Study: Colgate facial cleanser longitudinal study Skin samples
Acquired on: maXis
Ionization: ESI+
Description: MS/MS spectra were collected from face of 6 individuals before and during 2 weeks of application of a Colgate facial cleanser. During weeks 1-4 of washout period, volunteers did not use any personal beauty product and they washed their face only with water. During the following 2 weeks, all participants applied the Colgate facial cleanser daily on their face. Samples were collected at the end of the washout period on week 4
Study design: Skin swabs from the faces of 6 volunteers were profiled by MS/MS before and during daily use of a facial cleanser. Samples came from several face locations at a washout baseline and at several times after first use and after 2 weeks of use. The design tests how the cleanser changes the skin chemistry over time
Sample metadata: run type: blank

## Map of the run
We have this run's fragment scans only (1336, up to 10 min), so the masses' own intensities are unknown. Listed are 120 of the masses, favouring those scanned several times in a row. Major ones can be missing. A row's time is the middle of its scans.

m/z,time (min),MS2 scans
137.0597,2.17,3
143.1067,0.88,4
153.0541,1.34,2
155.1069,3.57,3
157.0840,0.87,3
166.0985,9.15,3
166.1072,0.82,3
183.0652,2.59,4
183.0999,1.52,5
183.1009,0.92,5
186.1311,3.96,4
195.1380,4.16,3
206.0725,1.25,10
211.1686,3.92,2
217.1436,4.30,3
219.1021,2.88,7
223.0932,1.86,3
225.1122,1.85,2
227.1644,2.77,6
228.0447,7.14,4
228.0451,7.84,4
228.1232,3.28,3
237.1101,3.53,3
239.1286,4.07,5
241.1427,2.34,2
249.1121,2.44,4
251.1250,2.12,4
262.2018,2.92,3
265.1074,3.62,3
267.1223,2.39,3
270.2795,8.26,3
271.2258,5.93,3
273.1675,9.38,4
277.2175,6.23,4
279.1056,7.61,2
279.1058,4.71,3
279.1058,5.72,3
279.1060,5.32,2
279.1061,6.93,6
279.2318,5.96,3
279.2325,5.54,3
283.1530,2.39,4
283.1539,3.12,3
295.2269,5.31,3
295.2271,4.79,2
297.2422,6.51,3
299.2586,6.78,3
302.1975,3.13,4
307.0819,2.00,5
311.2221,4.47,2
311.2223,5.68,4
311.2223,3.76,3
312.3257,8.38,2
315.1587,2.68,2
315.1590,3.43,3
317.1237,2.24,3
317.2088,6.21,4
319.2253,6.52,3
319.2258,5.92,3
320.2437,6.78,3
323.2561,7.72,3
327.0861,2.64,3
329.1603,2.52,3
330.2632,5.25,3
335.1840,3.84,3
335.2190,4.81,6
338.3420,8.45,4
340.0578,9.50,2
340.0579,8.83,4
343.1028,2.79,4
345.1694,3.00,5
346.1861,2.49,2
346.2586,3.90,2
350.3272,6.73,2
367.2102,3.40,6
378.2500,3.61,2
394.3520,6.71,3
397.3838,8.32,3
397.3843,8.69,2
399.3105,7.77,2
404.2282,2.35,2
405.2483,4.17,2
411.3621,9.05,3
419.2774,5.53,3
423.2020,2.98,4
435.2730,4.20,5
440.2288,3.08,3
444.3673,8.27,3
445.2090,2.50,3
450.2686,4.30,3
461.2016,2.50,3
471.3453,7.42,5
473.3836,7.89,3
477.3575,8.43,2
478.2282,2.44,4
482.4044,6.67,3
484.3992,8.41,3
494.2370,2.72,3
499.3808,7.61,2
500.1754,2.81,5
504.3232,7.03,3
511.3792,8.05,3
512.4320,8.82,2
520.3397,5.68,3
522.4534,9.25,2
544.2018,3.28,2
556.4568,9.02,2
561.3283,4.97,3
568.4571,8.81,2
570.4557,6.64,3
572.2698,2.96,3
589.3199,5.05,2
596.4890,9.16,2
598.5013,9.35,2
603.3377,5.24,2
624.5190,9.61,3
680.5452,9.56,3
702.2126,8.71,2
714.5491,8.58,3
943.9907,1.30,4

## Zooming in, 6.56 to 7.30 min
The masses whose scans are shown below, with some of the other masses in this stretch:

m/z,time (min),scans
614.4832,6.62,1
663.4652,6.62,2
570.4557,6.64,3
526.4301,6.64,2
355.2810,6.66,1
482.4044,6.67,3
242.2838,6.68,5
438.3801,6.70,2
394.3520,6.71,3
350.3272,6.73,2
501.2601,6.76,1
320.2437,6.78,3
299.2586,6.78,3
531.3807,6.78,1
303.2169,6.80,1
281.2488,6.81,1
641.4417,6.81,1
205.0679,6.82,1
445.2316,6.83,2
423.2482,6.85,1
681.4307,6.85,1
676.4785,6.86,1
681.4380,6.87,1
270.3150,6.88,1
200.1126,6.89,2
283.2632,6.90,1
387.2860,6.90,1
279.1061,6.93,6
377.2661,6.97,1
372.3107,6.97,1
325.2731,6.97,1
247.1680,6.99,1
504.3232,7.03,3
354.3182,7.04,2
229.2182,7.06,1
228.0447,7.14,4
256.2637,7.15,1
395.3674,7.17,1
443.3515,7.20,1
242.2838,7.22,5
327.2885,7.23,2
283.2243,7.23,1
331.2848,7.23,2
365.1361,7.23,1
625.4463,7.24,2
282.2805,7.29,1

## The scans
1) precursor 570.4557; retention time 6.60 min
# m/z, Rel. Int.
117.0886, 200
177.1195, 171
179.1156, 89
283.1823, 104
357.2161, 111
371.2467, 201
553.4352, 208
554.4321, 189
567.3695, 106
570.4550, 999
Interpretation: Composition C29H64NO9+; not identified further. A better scan would help confirm this.

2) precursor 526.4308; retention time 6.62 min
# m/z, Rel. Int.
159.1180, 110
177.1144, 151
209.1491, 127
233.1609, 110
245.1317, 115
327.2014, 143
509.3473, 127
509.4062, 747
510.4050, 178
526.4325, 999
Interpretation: Best ion formula, uncertain: C27H60NO8+. This ion alone may not settle the call.

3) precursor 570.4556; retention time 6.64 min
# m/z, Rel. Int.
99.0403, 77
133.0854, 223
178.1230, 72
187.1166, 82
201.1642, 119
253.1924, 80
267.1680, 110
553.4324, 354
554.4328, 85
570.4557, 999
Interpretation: Composition C29H64NO9+; not identified further. A better scan would help confirm this.

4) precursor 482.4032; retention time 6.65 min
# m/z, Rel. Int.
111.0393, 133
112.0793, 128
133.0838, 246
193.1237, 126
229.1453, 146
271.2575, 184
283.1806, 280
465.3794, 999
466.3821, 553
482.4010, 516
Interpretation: Best ion formula, uncertain: C25H56NO7+. This ion alone may not settle the call.

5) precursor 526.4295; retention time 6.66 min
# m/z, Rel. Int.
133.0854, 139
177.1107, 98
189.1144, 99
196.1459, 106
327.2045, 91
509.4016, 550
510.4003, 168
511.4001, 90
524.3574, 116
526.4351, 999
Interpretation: Best ion formula, uncertain: C27H60NO8+. This ion alone may not settle the call.
Fragment ions:
- 526.4351: C27H60NO8+ precursor
- 510.4003: C26H56NO8+
- 509.4016: C27H57O8+

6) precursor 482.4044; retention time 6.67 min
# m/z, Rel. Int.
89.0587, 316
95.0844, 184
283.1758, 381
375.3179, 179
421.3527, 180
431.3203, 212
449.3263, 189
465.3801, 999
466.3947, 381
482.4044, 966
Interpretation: Best ion formula, uncertain: C25H56NO7+. This ion alone may not settle the call.
Fragment ions:
- 482.4044: C25H56NO7+ precursor
- 465.3801: C25H53O7+
- 421.3527: C23H49O6+
- 283.1758: C12H27O7+
- 95.0844: C7H11+

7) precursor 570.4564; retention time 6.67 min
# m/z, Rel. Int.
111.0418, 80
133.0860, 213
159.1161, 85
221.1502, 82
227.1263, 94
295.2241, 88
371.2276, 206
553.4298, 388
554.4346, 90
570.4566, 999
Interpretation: Composition C29H64NO9+; not identified further. A better scan would help confirm this.

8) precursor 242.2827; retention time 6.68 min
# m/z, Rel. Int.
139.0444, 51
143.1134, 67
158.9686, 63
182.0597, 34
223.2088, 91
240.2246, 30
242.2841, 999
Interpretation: Composition C16H36N+; not identified further. A better scan would help confirm this.

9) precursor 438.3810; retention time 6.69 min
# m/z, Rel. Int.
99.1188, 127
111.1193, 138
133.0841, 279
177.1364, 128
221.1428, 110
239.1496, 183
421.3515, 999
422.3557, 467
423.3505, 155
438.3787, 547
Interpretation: Best ion formula, uncertain: C23H52NO6+. This spectrum alone may not be enough to confirm it.
Structure candidates for C23H48O6 [M+NH4]+, most likely first:
- 2-[2-[2-[2-(2-tridecoxyethoxy)ethoxy]ethoxy]ethoxy]ethanol, CCCCCCCCCCCCCOCCOCCOCCOCCOCCO, p=0.15
- none of these, p=0.85
Fragment ions:
- 438.3787: C23H52NO6+ precursor
- 421.3515: C23H49O6+
- 239.1496: C10H23O6+

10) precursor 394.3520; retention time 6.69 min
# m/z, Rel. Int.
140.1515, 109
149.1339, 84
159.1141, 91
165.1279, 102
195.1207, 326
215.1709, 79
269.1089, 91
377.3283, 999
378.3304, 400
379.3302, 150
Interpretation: Best ion formula, uncertain: C21H48NO5+. This ion alone may not settle the call.
Fragment ions:
- 377.3283: C21H45O5+
- 165.1279: C11H17O+

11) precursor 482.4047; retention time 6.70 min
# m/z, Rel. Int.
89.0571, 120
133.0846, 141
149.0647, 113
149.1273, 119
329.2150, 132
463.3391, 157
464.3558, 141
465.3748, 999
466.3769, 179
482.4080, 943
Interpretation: Best ion formula, uncertain: C25H56NO7+. This ion alone may not settle the call.

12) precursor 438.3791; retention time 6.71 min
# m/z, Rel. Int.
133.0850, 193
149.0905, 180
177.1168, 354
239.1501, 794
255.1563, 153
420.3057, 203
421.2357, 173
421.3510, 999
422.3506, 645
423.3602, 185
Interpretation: Best ion formula, uncertain: C23H52NO6+. This ion alone may not settle the call.

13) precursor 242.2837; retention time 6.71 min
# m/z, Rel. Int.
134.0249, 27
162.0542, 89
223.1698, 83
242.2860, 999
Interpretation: Composition C16H36N+; not identified further.

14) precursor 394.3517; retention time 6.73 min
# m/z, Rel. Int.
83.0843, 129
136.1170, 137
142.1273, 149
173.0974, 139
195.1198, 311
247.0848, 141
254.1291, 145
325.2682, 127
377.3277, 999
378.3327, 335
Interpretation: Best ion formula, uncertain: C21H48NO5+. This ion alone may not settle the call.

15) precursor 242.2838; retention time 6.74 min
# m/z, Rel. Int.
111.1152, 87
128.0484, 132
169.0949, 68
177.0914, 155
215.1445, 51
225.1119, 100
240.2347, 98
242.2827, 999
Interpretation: Best ion formula, uncertain: C16H36N+.

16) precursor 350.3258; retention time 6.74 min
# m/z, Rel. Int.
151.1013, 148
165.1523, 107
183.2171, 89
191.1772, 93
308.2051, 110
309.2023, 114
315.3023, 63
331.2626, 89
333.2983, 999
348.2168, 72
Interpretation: Best ion formula, uncertain: C19H44NO4+.
Structure candidates for C19H40O4 [M+NH4]+, most likely first:
- 2-[2-(2-tridecoxyethoxy)ethoxy]ethanol, CCCCCCCCCCCCCOCCOCCOCCO, p=0.46
- none of these, p=0.54
Fragment ions:
- 333.2983: C19H41O4+

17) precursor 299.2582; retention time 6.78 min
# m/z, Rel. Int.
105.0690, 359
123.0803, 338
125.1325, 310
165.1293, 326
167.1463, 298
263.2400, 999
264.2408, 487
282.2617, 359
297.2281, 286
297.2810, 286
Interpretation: Best ion formula, uncertain: C18H35O3+. Some main peaks are unassigned, so the spectrum may be mixed.

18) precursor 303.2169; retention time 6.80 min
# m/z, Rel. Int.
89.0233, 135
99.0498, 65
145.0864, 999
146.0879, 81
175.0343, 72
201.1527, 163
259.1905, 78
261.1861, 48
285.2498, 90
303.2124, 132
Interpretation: Best ion formula, uncertain: C16H31O5+. A better scan would help confirm this.
Fragment ions:
- 259.1905: C14H27O4+
- 145.0864: C7H13O3+
- 89.0233: C3H5O3+

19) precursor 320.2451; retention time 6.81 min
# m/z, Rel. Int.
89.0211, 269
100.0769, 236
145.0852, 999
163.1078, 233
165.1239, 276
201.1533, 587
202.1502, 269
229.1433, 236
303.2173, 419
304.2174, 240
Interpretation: Best ion formula, uncertain: C16H34NO5+. A better scan would help confirm this. Some main peaks are unassigned, so the spectrum may be mixed.

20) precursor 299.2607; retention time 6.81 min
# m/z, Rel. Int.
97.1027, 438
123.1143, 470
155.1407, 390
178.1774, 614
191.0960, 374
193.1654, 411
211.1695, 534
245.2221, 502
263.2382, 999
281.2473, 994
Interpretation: Mass differences fit 2 H2O to 263.2382. Formula: undetermined. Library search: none.

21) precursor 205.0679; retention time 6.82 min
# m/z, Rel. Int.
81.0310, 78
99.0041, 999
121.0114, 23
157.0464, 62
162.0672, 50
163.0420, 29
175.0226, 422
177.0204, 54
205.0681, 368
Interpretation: Composition C6H14NaO6+; not identified further. A better scan would help confirm this.
Fragment ions:
- 205.0681: C6H14NaO6+ precursor
- 157.0464: C5H10NaO4+
- 99.0041: C2H4NaO3+
- 81.0310: C3H6NaO+

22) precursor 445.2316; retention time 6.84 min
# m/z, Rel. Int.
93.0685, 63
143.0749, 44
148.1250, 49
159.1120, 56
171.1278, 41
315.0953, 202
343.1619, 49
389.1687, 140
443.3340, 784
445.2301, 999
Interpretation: Best ion formula, uncertain: C20H39NaO7P+. A better scan would help confirm this.

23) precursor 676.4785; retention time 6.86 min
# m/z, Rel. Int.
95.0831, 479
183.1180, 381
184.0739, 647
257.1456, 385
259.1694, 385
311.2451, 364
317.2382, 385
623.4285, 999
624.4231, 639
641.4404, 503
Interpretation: Mass differences fit H2O + NH3 to 641.4404. Formula: undetermined. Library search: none.

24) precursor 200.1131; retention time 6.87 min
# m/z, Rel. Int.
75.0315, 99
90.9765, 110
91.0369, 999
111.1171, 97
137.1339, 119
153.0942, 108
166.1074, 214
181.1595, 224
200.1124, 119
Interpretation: Best ion formula, uncertain: C6H18NO6+. This ion alone may not settle the call. Some main peaks are unassigned, so the spectrum may be mixed.

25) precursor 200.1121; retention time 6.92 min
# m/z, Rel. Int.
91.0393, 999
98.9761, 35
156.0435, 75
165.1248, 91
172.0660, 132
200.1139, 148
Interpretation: Best ion formula, uncertain: C6H18NO6+.
Fragment ions:
- 200.1139: C6H18NO6+ precursor
- 91.0393: C3H7O3+

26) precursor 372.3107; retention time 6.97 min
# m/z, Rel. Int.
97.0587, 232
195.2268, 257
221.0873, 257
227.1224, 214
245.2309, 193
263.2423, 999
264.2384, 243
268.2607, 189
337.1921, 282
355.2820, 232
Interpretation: Best ion formula, uncertain: C21H42NO4+. Some main peaks are unassigned, so the spectrum may be mixed.

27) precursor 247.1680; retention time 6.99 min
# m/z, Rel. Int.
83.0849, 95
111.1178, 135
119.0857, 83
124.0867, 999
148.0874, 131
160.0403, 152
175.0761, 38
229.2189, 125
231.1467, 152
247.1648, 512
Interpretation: Best ion formula, uncertain: C12H19N6+. A better scan would help confirm this.
Fragment ions:
- 247.1648: C12H19N6+ precursor
- 148.0874: C8H10N3+
- 124.0867: C6H10N3+
- 111.1178: C8H15+
- 83.0849: C6H11+

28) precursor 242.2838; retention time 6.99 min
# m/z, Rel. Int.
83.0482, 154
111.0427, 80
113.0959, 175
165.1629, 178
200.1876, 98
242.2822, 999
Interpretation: Composition C16H36N+; not identified further.

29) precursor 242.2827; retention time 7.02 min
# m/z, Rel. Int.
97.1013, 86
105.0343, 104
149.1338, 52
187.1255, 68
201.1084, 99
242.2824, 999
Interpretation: Best ion formula, uncertain: C16H36N+.

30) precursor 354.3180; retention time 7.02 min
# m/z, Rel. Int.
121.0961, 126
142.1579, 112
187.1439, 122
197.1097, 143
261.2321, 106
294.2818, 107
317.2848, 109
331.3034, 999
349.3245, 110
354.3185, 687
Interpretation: Small ions: 142.1579 C9H20N+, 121.0961 C4H13N2O2+. Formula: undetermined. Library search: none.

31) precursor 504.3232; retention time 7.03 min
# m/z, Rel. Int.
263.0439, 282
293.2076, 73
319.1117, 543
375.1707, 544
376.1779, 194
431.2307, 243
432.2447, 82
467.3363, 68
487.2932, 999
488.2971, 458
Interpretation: Best ion formula, uncertain: C29H47NO4P+. This ion alone may not settle the call.
Fragment ions:
- 487.2932: C29H44O4P+
- 431.2307: C25H36O4P+
- 375.1707: C21H28O4P+

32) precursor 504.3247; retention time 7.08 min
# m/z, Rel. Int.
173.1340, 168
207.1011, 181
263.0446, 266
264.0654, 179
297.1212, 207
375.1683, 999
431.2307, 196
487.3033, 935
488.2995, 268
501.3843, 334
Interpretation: Best ion formula, uncertain: C29H47NO4P+. This ion alone may not settle the call.

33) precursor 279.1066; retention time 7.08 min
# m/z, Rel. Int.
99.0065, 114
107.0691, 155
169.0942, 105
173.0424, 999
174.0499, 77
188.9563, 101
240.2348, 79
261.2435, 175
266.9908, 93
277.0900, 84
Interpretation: Small ions: 107.0691 C4H11O3+. Formula: undetermined. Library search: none.

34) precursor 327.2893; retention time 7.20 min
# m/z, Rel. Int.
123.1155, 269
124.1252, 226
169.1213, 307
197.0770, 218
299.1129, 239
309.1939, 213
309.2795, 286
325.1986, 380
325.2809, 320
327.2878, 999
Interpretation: Best ion formula, uncertain: C20H39O3+.

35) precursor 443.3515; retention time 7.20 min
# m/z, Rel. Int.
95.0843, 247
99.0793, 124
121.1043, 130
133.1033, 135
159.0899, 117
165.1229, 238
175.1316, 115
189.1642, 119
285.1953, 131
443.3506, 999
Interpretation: Best ion formula, uncertain: C29H47O3+.

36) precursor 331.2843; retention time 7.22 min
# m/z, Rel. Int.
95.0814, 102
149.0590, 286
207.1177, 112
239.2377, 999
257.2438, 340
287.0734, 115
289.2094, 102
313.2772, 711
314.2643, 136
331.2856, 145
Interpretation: Probably MG 16:0, C19H38O4, as [M+H]+.

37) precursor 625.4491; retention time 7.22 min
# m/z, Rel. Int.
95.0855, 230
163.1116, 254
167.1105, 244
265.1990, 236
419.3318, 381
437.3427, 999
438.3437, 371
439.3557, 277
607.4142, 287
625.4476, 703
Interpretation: Best ion formula, uncertain: C39H61O6+. A better scan would help confirm this.

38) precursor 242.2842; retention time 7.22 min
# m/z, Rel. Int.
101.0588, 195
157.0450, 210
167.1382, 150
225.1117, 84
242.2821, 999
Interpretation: Composition C16H36N+; not identified further.

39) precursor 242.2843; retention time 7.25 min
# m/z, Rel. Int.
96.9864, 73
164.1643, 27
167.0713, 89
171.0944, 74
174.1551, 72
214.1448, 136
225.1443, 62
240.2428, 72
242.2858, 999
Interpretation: Best ion formula, uncertain: C16H36N+.

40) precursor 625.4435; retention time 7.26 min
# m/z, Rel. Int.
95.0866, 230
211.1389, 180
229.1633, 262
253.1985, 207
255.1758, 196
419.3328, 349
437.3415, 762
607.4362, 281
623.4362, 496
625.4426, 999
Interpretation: Best ion formula, uncertain: C39H61O6+. A better scan would help confirm this.

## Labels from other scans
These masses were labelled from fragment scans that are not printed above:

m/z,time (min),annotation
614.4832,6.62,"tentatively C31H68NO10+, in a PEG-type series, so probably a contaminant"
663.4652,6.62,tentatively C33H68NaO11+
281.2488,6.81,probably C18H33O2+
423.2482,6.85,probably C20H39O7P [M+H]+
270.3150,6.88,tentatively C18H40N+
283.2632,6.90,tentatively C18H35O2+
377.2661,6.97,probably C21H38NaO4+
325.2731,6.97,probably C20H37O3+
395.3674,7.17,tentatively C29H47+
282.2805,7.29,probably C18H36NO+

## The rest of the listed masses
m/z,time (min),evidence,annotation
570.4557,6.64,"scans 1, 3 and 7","probably C29H64NO9+, in a PEG-type series, so probably a contaminant"
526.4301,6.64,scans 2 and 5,"tentatively C27H60NO8+, in a PEG-type series, so probably a contaminant"
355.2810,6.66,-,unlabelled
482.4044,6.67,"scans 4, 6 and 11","tentatively C25H56NO7+, in a PEG-type series, so probably a contaminant"
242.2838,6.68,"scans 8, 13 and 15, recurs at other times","probably C16H36N+ (perhaps background, or a peak's tail)"
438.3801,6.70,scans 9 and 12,"tentatively C23H52NO6+, in a PEG-type series, so probably a contaminant"
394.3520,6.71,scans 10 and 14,"tentatively C21H48NO5+, in a PEG-type series, so probably a contaminant"
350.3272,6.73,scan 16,"tentatively C19H44NO4+, in a PEG-type series, so probably a contaminant"
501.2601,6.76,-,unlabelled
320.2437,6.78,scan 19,tentatively C16H34NO5+ (the spectrum may be mixed)
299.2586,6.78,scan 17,tentatively C18H35O3+ (the spectrum may be mixed)
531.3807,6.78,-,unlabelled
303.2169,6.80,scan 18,tentatively C16H31O5+
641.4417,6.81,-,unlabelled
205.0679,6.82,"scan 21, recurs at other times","probably C6H14NaO6+ (perhaps background, or a peak's tail)"
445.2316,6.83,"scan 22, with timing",probably [M+Na]+ of the molecule that gives 423.2482 (C20H39O7P)
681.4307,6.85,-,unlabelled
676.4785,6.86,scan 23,unlabelled
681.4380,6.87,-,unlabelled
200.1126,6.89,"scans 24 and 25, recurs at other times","tentatively C6H18NO6+ (the spectrum may be mixed) (perhaps background, or a peak's tail)"
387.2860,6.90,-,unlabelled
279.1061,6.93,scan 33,unlabelled
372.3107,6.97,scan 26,tentatively C21H42NO4+ (the spectrum may be mixed)
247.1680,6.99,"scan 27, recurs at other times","tentatively C12H19N6+ (perhaps background, or a peak's tail)"
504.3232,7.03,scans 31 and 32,tentatively C29H47NO4P+
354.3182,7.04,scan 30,unlabelled
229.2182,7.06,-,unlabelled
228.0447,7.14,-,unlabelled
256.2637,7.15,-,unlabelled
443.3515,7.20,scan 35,tentatively C29H47O3+
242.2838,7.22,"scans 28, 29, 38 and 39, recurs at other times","probably C16H36N+ (perhaps background, or a peak's tail)"
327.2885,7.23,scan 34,tentatively C20H39O3+
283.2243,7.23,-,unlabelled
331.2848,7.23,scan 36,"likely MG 16:0, C19H38O4 [M+H]+"
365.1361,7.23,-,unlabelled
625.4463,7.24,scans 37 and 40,tentatively C39H61O6+

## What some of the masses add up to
- At 6.85 min, 2 masses probably come from one molecule, C20H39O7P: 423.2482 [M+H]+ and 445.2316 [M+Na]+.